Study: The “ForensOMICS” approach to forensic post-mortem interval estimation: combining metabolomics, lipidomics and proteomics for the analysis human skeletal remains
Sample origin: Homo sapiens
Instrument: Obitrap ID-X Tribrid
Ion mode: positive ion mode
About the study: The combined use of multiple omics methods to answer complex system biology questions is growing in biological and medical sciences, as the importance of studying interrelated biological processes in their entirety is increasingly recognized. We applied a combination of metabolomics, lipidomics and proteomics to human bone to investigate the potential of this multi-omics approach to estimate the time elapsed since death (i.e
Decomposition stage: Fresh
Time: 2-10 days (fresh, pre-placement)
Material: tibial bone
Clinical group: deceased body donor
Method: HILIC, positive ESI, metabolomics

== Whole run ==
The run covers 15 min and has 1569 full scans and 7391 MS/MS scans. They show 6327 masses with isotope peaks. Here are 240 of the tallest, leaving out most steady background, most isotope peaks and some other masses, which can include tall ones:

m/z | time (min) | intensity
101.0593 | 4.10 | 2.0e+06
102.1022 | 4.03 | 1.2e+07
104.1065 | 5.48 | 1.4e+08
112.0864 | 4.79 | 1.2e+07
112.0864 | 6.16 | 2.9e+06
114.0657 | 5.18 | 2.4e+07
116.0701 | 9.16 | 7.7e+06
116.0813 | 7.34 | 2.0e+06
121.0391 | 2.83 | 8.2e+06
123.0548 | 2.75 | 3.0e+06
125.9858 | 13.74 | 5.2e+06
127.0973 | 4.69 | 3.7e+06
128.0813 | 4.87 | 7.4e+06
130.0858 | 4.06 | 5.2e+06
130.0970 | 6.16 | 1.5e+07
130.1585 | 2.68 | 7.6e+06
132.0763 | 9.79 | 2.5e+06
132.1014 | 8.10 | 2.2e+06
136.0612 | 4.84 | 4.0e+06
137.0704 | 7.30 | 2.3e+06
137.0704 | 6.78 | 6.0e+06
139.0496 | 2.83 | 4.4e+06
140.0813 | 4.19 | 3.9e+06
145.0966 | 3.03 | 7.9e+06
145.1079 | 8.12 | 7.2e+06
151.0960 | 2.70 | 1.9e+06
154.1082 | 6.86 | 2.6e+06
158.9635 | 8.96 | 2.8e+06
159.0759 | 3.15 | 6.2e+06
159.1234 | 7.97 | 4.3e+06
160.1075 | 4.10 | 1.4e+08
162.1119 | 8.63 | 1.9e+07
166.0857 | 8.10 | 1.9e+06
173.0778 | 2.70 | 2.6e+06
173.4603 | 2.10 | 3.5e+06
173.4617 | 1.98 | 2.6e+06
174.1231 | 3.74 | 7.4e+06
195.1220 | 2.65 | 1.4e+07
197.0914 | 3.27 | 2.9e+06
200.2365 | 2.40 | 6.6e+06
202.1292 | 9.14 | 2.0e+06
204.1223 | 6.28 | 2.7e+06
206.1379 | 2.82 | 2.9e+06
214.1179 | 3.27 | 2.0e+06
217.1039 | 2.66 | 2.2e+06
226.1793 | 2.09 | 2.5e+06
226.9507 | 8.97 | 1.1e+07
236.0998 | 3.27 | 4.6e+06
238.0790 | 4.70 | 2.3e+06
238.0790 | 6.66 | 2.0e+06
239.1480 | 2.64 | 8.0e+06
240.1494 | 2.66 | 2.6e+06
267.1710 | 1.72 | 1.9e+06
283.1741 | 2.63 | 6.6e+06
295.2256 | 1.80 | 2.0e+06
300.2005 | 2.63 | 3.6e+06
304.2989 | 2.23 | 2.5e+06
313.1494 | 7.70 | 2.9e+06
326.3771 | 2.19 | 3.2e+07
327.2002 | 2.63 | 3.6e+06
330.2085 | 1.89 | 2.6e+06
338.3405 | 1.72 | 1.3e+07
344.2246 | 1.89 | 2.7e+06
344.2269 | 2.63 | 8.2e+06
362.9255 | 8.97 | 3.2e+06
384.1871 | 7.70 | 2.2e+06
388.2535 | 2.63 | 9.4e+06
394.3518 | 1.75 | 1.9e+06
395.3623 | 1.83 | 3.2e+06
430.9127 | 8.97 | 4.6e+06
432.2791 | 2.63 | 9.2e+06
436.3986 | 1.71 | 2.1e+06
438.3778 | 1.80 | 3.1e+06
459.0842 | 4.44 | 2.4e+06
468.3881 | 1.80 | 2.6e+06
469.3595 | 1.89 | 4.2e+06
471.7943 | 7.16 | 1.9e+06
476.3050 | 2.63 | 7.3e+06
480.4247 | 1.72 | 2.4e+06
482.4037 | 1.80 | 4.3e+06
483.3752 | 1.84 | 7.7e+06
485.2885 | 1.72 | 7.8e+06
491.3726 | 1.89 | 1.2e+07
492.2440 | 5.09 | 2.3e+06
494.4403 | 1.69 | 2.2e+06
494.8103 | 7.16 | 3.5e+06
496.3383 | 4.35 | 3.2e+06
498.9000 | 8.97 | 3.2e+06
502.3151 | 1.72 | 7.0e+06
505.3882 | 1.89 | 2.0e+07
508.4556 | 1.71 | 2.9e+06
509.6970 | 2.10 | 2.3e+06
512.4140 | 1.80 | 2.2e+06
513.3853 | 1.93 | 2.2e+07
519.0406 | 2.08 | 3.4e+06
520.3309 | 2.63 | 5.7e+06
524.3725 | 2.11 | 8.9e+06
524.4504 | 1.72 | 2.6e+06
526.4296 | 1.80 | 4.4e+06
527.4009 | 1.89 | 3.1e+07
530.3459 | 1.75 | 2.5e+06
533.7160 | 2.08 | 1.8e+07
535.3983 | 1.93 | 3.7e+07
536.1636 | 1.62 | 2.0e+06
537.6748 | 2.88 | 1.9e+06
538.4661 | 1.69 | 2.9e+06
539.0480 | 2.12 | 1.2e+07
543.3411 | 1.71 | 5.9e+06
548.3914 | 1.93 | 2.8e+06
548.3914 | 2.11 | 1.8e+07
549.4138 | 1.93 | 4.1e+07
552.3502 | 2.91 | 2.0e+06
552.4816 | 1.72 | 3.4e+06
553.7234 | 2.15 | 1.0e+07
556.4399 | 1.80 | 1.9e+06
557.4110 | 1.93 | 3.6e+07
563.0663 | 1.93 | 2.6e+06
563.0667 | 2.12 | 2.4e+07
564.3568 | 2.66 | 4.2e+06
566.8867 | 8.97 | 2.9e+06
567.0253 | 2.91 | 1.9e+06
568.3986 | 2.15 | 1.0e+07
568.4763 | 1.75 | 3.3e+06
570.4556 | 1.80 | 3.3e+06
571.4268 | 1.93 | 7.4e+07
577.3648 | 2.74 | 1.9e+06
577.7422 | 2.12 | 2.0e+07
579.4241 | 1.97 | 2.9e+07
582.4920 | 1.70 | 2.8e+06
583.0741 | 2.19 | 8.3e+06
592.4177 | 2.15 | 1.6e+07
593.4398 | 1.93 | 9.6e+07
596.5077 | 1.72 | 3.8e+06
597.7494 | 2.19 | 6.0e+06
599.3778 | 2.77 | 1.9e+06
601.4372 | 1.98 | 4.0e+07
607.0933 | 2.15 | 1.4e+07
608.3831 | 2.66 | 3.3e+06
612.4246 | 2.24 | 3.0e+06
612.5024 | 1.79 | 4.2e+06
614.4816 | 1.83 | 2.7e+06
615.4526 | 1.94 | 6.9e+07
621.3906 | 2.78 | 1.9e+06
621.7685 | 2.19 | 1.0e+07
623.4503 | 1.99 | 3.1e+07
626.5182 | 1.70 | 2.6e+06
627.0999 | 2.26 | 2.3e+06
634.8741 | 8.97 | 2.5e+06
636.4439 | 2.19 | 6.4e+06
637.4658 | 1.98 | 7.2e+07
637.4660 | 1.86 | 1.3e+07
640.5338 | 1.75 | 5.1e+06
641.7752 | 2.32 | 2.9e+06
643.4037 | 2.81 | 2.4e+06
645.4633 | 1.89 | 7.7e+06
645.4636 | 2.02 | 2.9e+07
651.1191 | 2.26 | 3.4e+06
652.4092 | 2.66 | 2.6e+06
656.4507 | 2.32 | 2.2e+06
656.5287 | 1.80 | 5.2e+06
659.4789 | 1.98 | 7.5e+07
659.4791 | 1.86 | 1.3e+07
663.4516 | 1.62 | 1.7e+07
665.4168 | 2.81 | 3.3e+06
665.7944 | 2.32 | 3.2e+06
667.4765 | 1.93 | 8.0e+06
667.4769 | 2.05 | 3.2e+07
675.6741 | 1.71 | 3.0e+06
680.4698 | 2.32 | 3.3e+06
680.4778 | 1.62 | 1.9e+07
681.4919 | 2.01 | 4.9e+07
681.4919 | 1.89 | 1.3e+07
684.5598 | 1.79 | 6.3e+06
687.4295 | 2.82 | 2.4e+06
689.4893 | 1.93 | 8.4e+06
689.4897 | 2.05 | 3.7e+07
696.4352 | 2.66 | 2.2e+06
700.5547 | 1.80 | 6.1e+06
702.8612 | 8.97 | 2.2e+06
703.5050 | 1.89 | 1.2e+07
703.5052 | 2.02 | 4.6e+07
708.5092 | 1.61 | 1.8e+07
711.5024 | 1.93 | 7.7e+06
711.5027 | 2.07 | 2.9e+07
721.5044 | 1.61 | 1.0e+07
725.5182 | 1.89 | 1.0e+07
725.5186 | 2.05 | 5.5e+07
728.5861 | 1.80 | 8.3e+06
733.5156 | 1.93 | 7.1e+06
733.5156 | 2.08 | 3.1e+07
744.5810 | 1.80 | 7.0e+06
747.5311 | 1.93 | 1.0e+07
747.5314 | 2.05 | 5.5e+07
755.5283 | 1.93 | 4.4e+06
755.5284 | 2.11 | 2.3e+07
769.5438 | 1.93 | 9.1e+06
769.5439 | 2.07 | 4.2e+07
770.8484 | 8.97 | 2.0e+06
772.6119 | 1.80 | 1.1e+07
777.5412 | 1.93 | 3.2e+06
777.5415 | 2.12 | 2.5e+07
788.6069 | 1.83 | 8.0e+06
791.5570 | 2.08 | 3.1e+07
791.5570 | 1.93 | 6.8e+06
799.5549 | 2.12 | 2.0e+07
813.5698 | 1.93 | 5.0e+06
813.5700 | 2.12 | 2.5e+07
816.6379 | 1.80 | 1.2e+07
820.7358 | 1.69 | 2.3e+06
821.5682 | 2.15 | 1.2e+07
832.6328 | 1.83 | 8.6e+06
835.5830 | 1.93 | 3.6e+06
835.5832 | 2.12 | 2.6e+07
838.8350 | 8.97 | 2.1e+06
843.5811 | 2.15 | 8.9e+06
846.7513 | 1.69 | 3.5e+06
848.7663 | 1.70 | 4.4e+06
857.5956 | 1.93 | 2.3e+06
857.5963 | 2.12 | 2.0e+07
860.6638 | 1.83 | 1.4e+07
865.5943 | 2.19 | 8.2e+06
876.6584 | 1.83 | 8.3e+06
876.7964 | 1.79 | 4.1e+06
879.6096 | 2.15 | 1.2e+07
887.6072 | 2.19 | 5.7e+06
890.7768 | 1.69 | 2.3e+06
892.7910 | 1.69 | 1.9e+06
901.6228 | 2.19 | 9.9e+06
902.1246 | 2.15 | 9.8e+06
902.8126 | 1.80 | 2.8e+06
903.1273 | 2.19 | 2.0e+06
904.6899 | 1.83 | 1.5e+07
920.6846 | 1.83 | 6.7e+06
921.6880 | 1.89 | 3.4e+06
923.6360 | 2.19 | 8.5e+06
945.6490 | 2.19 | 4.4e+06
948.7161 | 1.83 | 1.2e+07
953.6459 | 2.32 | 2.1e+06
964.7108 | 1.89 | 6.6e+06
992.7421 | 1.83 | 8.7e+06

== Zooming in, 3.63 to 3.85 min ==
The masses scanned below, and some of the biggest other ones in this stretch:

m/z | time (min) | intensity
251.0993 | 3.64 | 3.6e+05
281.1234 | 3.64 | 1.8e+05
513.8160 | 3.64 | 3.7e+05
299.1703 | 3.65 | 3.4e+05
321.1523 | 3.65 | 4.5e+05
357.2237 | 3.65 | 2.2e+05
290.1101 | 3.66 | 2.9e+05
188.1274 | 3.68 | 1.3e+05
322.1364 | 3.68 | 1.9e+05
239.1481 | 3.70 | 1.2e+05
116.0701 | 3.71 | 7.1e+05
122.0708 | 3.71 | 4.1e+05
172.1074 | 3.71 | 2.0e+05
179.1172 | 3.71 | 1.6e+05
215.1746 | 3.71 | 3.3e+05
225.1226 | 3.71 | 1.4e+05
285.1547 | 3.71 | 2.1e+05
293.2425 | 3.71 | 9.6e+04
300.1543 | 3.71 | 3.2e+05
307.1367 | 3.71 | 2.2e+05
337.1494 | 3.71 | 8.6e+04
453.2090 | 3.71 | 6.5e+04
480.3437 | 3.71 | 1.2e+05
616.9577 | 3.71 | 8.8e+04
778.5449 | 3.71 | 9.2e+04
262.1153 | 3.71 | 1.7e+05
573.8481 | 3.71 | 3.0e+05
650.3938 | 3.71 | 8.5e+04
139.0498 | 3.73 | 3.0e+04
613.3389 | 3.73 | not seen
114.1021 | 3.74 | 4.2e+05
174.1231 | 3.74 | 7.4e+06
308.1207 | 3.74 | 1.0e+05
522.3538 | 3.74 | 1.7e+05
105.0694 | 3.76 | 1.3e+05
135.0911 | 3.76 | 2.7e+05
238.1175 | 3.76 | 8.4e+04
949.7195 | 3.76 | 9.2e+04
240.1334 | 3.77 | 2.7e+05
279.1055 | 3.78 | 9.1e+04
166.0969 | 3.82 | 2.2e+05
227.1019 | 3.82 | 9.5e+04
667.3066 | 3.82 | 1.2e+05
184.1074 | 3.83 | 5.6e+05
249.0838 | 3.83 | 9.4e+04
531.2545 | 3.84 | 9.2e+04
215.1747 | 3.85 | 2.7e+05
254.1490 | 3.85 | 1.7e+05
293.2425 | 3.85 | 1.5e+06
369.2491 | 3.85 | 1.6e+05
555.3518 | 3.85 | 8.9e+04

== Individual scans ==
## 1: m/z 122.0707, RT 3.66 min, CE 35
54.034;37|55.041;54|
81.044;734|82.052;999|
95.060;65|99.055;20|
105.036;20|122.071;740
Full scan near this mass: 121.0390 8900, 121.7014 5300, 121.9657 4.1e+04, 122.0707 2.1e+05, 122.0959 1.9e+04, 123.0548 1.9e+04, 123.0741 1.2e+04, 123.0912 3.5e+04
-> Composition C6H8N3+; not identified further. (p = 1.00).
Assigned peaks:
122.071 C6H8N3+ (precursor)
95.060 C5H7N2+ loss of HCN
81.044 C4H5N2+ loss of C2H3N

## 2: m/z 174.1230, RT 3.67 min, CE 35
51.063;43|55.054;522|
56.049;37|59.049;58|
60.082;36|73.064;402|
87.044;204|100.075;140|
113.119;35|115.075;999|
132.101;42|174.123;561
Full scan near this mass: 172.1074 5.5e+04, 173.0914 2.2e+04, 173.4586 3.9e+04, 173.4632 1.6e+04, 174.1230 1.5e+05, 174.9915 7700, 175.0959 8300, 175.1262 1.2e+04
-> C7H16N3O2+; most likely C7H15N3O2 as [M+H]+. No structure assigned. (p = 0.98).
Assigned peaks:
174.123 C7H16N3O2+ (precursor)
132.101 C6H14NO2+ loss of CH2N2
115.075 C6H11O2+ loss of CH5N3
100.075 C5H10NO+ loss of C2H6N2O
87.044 C4H7O2+ loss of C3H9N3
73.064 C4H9O+
59.049 C3H7O+
55.054 C4H7+

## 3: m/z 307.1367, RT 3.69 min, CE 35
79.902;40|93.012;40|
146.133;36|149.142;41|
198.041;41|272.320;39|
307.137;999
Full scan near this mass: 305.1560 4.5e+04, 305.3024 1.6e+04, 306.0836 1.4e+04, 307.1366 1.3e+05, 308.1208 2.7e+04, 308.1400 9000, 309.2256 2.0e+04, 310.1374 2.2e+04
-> Composition C12H20N4NaO4+; not identified further. This ion alone may not settle the call.

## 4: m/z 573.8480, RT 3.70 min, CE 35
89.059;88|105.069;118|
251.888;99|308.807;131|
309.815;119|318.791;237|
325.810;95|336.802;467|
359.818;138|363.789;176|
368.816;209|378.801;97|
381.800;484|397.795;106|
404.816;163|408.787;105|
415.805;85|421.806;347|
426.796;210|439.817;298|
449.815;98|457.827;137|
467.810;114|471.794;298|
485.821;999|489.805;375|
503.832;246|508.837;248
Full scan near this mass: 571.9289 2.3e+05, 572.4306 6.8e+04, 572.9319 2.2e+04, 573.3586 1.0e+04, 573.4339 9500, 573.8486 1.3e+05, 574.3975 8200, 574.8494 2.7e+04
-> Reads as inorganic or metal-containing ion. (p = 0.80)

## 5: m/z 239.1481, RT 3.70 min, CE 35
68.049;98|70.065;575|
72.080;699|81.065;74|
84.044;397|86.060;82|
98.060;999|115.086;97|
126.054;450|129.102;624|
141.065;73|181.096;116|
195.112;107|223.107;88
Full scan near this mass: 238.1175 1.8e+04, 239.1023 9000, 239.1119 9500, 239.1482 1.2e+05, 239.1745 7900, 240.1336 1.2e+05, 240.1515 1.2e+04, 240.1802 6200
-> No confident match or formula.

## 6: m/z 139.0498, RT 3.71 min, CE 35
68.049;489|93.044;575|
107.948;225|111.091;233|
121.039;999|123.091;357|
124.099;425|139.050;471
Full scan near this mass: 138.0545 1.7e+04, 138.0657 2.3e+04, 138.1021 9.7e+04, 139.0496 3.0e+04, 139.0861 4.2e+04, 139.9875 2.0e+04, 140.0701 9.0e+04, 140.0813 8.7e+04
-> C6H7N2O2+; most likely C6H6N2O2 as [M+H]+. No structure assigned. (p = 0.94).
Assigned peaks:
139.050 C6H7N2O2+ (precursor)
121.039 C6H5N2O+ loss of H2O
93.044 C5H5N2+ loss of CH2O2
68.049 C4H6N+ loss of C2HNO2
Possible structures for C6H6N2O2 [M+H]+ (probability):
Urocanic acid, O=C(O)C=Cc1cnc[nH]1 (0.22)
2-aminonicotinic acid, Nc1ncccc1C(=O)O (0.08)
other (0.70)

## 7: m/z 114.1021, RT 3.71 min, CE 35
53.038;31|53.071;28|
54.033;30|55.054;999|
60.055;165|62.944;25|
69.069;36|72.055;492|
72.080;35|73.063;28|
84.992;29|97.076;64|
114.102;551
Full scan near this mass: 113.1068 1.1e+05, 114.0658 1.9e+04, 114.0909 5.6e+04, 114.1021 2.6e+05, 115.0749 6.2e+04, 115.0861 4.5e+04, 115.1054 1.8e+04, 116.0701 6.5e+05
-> C5H12N3+; most likely C5H11N3 as [M+H]+. No structure assigned. (p = 0.99).
Assigned peaks:
114.102 C5H12N3+ (precursor)
97.076 C5H9N2+ loss of NH3
55.054 C4H7+ loss of CH5N3
Possible structures for C5H11N3 [M+H]+ (probability):
2-but-3-enylguanidine, C=CCCN=C(N)N (0.34)
2-(cyclopropylmethyl)guanidine, NC(N)=NCC1CC1 (0.05)
other (0.61)

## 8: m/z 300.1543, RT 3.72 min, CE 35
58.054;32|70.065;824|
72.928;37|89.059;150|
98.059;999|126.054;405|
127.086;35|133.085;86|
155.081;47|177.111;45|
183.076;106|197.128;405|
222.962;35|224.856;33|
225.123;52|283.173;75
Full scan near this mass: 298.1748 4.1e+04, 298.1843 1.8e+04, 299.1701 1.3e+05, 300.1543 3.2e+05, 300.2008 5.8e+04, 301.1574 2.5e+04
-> C13H22N3O5+; most likely C13H21N3O5 as [M+H]+. No structure assigned. (p = 0.94). Likely class: Carboxylic acids and derivatives.
Assigned peaks:
225.123 C11H17N2O3+ loss of C2H5NO2
197.128 C10H17N2O2+
183.076 C8H11N2O3+
177.111 C8H17O4+
155.081 C7H11N2O2+
133.085 C6H13O3+
126.054 C6H8NO2+
98.059 C5H8NO+
89.059 C4H9O2+
70.065 C4H8N+
Possible structures for C13H21N3O5 [M+H]+ (probability):
CC(C)C(NC(=O)C1CCCN1C=O)C(=O)NCC(=O)O (in silico) (0.14)
CC(C)C(NC(=O)CNC(=O)C1CCCN1C=O)C(=O)O (in silico) (0.07)
other (0.79)

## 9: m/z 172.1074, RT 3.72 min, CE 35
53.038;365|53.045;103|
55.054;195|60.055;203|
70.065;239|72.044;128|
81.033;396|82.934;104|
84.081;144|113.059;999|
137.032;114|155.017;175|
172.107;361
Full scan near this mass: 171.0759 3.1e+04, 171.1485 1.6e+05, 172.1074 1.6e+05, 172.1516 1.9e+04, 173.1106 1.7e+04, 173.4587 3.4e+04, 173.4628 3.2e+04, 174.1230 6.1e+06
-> C7H14N3O2+; most likely C7H13N3O2 as [M+H]+. No structure assigned. (p = 0.93).
Assigned peaks:
172.107 C7H14N3O2+ (precursor)
113.059 C6H9O2+ loss of CH5N3
84.081 C5H10N+ loss of C2H4N2O2
81.033 C5H5O+ loss of C2H9N3O
72.044 C3H6NO+
70.065 C4H8N+
55.054 C4H7+
53.038 C4H5+

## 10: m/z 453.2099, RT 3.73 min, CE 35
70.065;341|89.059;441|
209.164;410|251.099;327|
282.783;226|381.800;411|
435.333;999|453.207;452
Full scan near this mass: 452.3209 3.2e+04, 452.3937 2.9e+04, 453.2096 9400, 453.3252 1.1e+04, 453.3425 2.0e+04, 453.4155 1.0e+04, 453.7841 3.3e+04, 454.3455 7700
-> Not annotated. The spectrum may be mixed.

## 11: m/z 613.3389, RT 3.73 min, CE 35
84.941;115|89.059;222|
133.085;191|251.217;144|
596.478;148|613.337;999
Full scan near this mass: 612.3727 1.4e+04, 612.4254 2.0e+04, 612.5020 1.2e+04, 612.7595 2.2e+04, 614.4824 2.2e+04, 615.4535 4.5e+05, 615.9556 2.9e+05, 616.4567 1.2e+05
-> Likely HO-PEG13-OH, OCCOCCOCCOCCOCCOCCOCCOCCOCCOCCOCCOCCOCCO (C26H54O14, [M+Na]+). (p = 0.81).
Assigned peaks:
613.337 C26H54NaO14+ (precursor)
133.085 C6H13O3+
89.059 C4H9O2+
Possible structures for C26H54O14 [M+Na]+ (probability):
HO-PEG13-OH, OCCOCCOCCOCCOCCOCCOCCOCCOCCOCCOCCOCCOCCO (0.81)
other (0.19)

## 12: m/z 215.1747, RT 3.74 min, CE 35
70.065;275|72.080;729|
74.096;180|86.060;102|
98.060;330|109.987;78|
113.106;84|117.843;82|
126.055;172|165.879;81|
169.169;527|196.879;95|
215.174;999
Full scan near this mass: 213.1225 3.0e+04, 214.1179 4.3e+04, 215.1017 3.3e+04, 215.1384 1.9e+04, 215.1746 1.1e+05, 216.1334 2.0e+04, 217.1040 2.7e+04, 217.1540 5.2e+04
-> C11H23N2O2+; most likely C11H22N2O2 as [M+H]+. No structure assigned. (p = 0.87). Likely class: Carboxylic acids and derivatives.
Assigned peaks:
215.174 C11H23N2O2+ (precursor)
169.169 C10H21N2+ loss of CH2O2
113.106 C6H13N2+
98.060 C5H8NO+
86.060 C4H8NO+
74.096 C4H12N+
72.080 C4H10N+
70.065 C4H8N+
Possible structures for C11H22N2O2 [M+H]+ (probability):
4-methyl-2-(piperidin-1-ylamino)pentanoic acid, CC(C)CC(NN1CCCCC1)C(=O)O (0.19)
CC(C)CC(C=O)NC(=O)C(N)C(C)C (0.04)
3-methyl-2-[(1-methylpiperidin-4-yl)amino]butanoic acid, CC(C)C(NC1CCN(C)CC1)C(=O)O (0.03)
other (0.74)

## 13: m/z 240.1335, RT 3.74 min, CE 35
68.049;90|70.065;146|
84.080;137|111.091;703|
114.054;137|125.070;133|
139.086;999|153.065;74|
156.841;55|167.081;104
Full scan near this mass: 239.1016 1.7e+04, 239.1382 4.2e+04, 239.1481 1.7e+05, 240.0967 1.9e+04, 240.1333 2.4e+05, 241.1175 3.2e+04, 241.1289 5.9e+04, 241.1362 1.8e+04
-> C11H18N3O3+; most likely C11H17N3O3 as [M+H]+. No structure assigned. (p = 0.73).
Assigned peaks:
167.081 C8H11N2O2+ loss of C3H7NO
153.065 C7H9N2O2+ loss of C4H9NO
139.086 C7H11N2O+
125.070 C6H9N2O+
114.054 C5H8NO2+
111.091 C6H11N2+
84.080 C5H10N+
70.065 C4H8N+
68.049 C4H6N+

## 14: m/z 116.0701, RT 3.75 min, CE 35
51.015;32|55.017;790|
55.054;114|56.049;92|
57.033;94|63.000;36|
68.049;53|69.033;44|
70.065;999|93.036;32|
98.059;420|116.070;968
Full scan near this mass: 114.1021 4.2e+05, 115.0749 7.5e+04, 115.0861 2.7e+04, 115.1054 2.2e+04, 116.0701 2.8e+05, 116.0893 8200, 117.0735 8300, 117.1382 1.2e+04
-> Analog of 5-aminolevulinic acid (NCC(=O)CCC(=O)O); mass difference -15.9949, -O. Ion C5H10NO2+, neutral C5H9NO2. Likely change: one oxygen fewer (a deoxy form). The scaffold is a hypothesis.
Assigned peaks:
116.070 C5H10NO2+ (precursor)
98.059 C5H8NO+ loss of H2O
70.065 C4H8N+ loss of CH2O2
69.033 C4H5O+ loss of CH5NO
68.049 C4H6N+ loss of CH4O2
57.033 C3H5O+ loss of C2H5NO
56.049 C3H6N+ loss of C2H4O2
55.054 C4H7+ loss of CH3NO2
55.017 C3H3O+ loss of C2H7NO

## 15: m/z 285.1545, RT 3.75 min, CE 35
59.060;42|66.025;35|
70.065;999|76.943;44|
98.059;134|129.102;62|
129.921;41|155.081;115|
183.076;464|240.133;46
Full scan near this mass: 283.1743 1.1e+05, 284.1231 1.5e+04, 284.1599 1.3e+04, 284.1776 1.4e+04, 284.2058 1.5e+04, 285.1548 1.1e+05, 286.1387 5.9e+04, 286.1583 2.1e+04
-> C12H21N4O4+; most likely C12H20N4O4 as [M+H]+. No structure assigned. (p = 0.93).
Assigned peaks:
240.133 C11H18N3O3+ loss of CH3NO
183.076 C8H11N2O3+
155.081 C7H11N2O2+
129.102 C6H13N2O+
98.059 C5H8NO+
70.065 C4H8N+
59.060 C2H7N2+

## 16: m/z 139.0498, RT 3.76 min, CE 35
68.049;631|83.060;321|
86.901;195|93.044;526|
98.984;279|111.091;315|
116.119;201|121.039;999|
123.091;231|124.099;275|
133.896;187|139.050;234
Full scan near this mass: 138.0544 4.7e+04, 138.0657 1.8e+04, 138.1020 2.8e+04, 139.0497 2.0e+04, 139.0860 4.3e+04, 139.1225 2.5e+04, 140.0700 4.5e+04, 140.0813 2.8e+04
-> C6H7N2O2+; most likely C6H6N2O2 as [M+H]+. No structure assigned. (p = 0.96).
Assigned peaks:
139.050 C6H7N2O2+ (precursor)
121.039 C6H5N2O+ loss of H2O
93.044 C5H5N2+ loss of CH2O2
83.060 C4H7N2+ loss of C2O2
68.049 C4H6N+ loss of C2HNO2
Possible structures for C6H6N2O2 [M+H]+ (probability):
Urocanic acid, O=C(O)C=Cc1cnc[nH]1 (0.23)
2-aminonicotinic acid, Nc1ncccc1C(=O)O (0.08)
other (0.69)

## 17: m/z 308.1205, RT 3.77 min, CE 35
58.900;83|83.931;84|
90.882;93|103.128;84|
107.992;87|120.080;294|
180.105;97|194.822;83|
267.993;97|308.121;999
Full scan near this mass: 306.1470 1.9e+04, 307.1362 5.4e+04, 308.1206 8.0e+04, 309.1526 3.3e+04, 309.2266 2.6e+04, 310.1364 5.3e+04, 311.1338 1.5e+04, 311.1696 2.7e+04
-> Composition C12H19N3NaO5+; not identified further. This ion alone may not settle the call.

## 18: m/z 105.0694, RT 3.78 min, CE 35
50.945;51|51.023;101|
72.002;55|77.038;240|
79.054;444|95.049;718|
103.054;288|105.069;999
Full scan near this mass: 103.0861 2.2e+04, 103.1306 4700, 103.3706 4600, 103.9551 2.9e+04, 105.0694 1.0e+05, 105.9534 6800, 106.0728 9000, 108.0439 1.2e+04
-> Composition C8H9+; not identified further.

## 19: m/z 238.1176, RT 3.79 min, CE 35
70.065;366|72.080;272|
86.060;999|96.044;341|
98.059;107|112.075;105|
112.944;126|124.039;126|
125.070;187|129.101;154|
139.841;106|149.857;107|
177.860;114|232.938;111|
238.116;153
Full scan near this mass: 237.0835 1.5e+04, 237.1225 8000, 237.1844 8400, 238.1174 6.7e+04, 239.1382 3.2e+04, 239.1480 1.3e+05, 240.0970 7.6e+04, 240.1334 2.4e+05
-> Best ion formula, uncertain: C11H16N3O3+. (p = 0.61).
Assigned peaks:
238.116 C11H16N3O3+ (precursor)
129.101 C6H13N2O+
125.070 C6H9N2O+
124.039 C6H6NO2+
112.075 C6H10NO+
98.059 C5H8NO+
96.044 C5H6NO+
86.060 C4H8NO+
72.080 C4H10N+
70.065 C4H8N+
Possible structures for C11H15N3O3 [M+H]+ (probability):
NC1COC(CNC(=O)c2ccncc2)C1O (0.11)
Cc1cn(C2CC3CCCN3O2)c(=O)[nH]c1=O (0.03)
other (0.86)

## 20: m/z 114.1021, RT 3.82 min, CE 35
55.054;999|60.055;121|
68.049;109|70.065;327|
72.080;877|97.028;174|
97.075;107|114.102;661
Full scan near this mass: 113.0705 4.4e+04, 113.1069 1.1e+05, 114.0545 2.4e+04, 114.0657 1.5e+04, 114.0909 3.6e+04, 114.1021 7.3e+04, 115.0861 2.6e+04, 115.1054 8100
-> Formula candidates: C5H12N3+ 0.97. If right, neutral C5H11N3, [M+H]+. Under C5H12N3+: assigned ions: 97.075 C5H9N2+, 72.080 C4H10N+, 70.065 C4H8N+, 68.049 C4H6N+, 55.054 C4H7+. The spectrum may be mixed.

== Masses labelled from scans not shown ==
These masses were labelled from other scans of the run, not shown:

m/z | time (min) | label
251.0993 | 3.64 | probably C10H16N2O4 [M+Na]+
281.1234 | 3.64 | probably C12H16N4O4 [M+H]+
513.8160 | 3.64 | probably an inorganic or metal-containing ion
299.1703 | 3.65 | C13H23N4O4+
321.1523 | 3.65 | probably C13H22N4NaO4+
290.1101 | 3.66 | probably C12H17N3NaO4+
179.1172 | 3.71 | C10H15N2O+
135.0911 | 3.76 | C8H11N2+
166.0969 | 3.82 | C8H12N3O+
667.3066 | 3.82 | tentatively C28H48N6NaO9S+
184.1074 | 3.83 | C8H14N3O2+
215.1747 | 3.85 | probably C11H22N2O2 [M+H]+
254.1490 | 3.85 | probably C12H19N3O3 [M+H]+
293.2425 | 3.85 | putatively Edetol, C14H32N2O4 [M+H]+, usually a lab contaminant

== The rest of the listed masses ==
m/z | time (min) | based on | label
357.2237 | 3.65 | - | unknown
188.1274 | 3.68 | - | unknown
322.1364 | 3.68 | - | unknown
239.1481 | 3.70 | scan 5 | unknown
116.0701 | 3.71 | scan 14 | C5H10NO2+
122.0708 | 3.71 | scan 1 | C6H8N3+
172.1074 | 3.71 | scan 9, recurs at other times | probably C7H13N3O2 [M+H]+ (perhaps background, or a peak's tail)
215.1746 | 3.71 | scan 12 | probably C11H22N2O2 [M+H]+
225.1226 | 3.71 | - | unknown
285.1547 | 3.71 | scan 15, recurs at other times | probably C12H20N4O4 [M+H]+ (perhaps background, or a peak's tail)
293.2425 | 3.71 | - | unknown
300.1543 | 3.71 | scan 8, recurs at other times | probably C13H21N3O5 [M+H]+ (perhaps background, or a peak's tail)
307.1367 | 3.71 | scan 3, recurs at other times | probably C12H20N4NaO4+ (perhaps background, or a peak's tail)
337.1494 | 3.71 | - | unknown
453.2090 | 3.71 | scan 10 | unknown
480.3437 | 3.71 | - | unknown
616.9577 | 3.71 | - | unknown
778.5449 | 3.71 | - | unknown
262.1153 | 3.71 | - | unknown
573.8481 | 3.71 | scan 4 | probably an inorganic or metal-containing ion
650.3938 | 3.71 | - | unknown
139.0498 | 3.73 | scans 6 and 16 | probably C6H6N2O2 [M+H]+
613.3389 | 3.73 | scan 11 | likely HO-PEG13-OH, C26H54O14 [M+Na]+, usually a lab contaminant (not in the survey scan, so doubtful)
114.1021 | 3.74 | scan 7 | probably C5H11N3 [M+H]+
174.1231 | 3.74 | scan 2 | probably C7H15N3O2 [M+H]+
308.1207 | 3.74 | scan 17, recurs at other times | probably C12H19N3NaO5+ (perhaps background, or a peak's tail)
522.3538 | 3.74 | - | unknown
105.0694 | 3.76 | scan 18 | probably C8H9+
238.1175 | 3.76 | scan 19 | tentatively C11H16N3O3+
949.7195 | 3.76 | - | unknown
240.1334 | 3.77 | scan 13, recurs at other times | probably C11H17N3O3 [M+H]+ (perhaps background, or a peak's tail)
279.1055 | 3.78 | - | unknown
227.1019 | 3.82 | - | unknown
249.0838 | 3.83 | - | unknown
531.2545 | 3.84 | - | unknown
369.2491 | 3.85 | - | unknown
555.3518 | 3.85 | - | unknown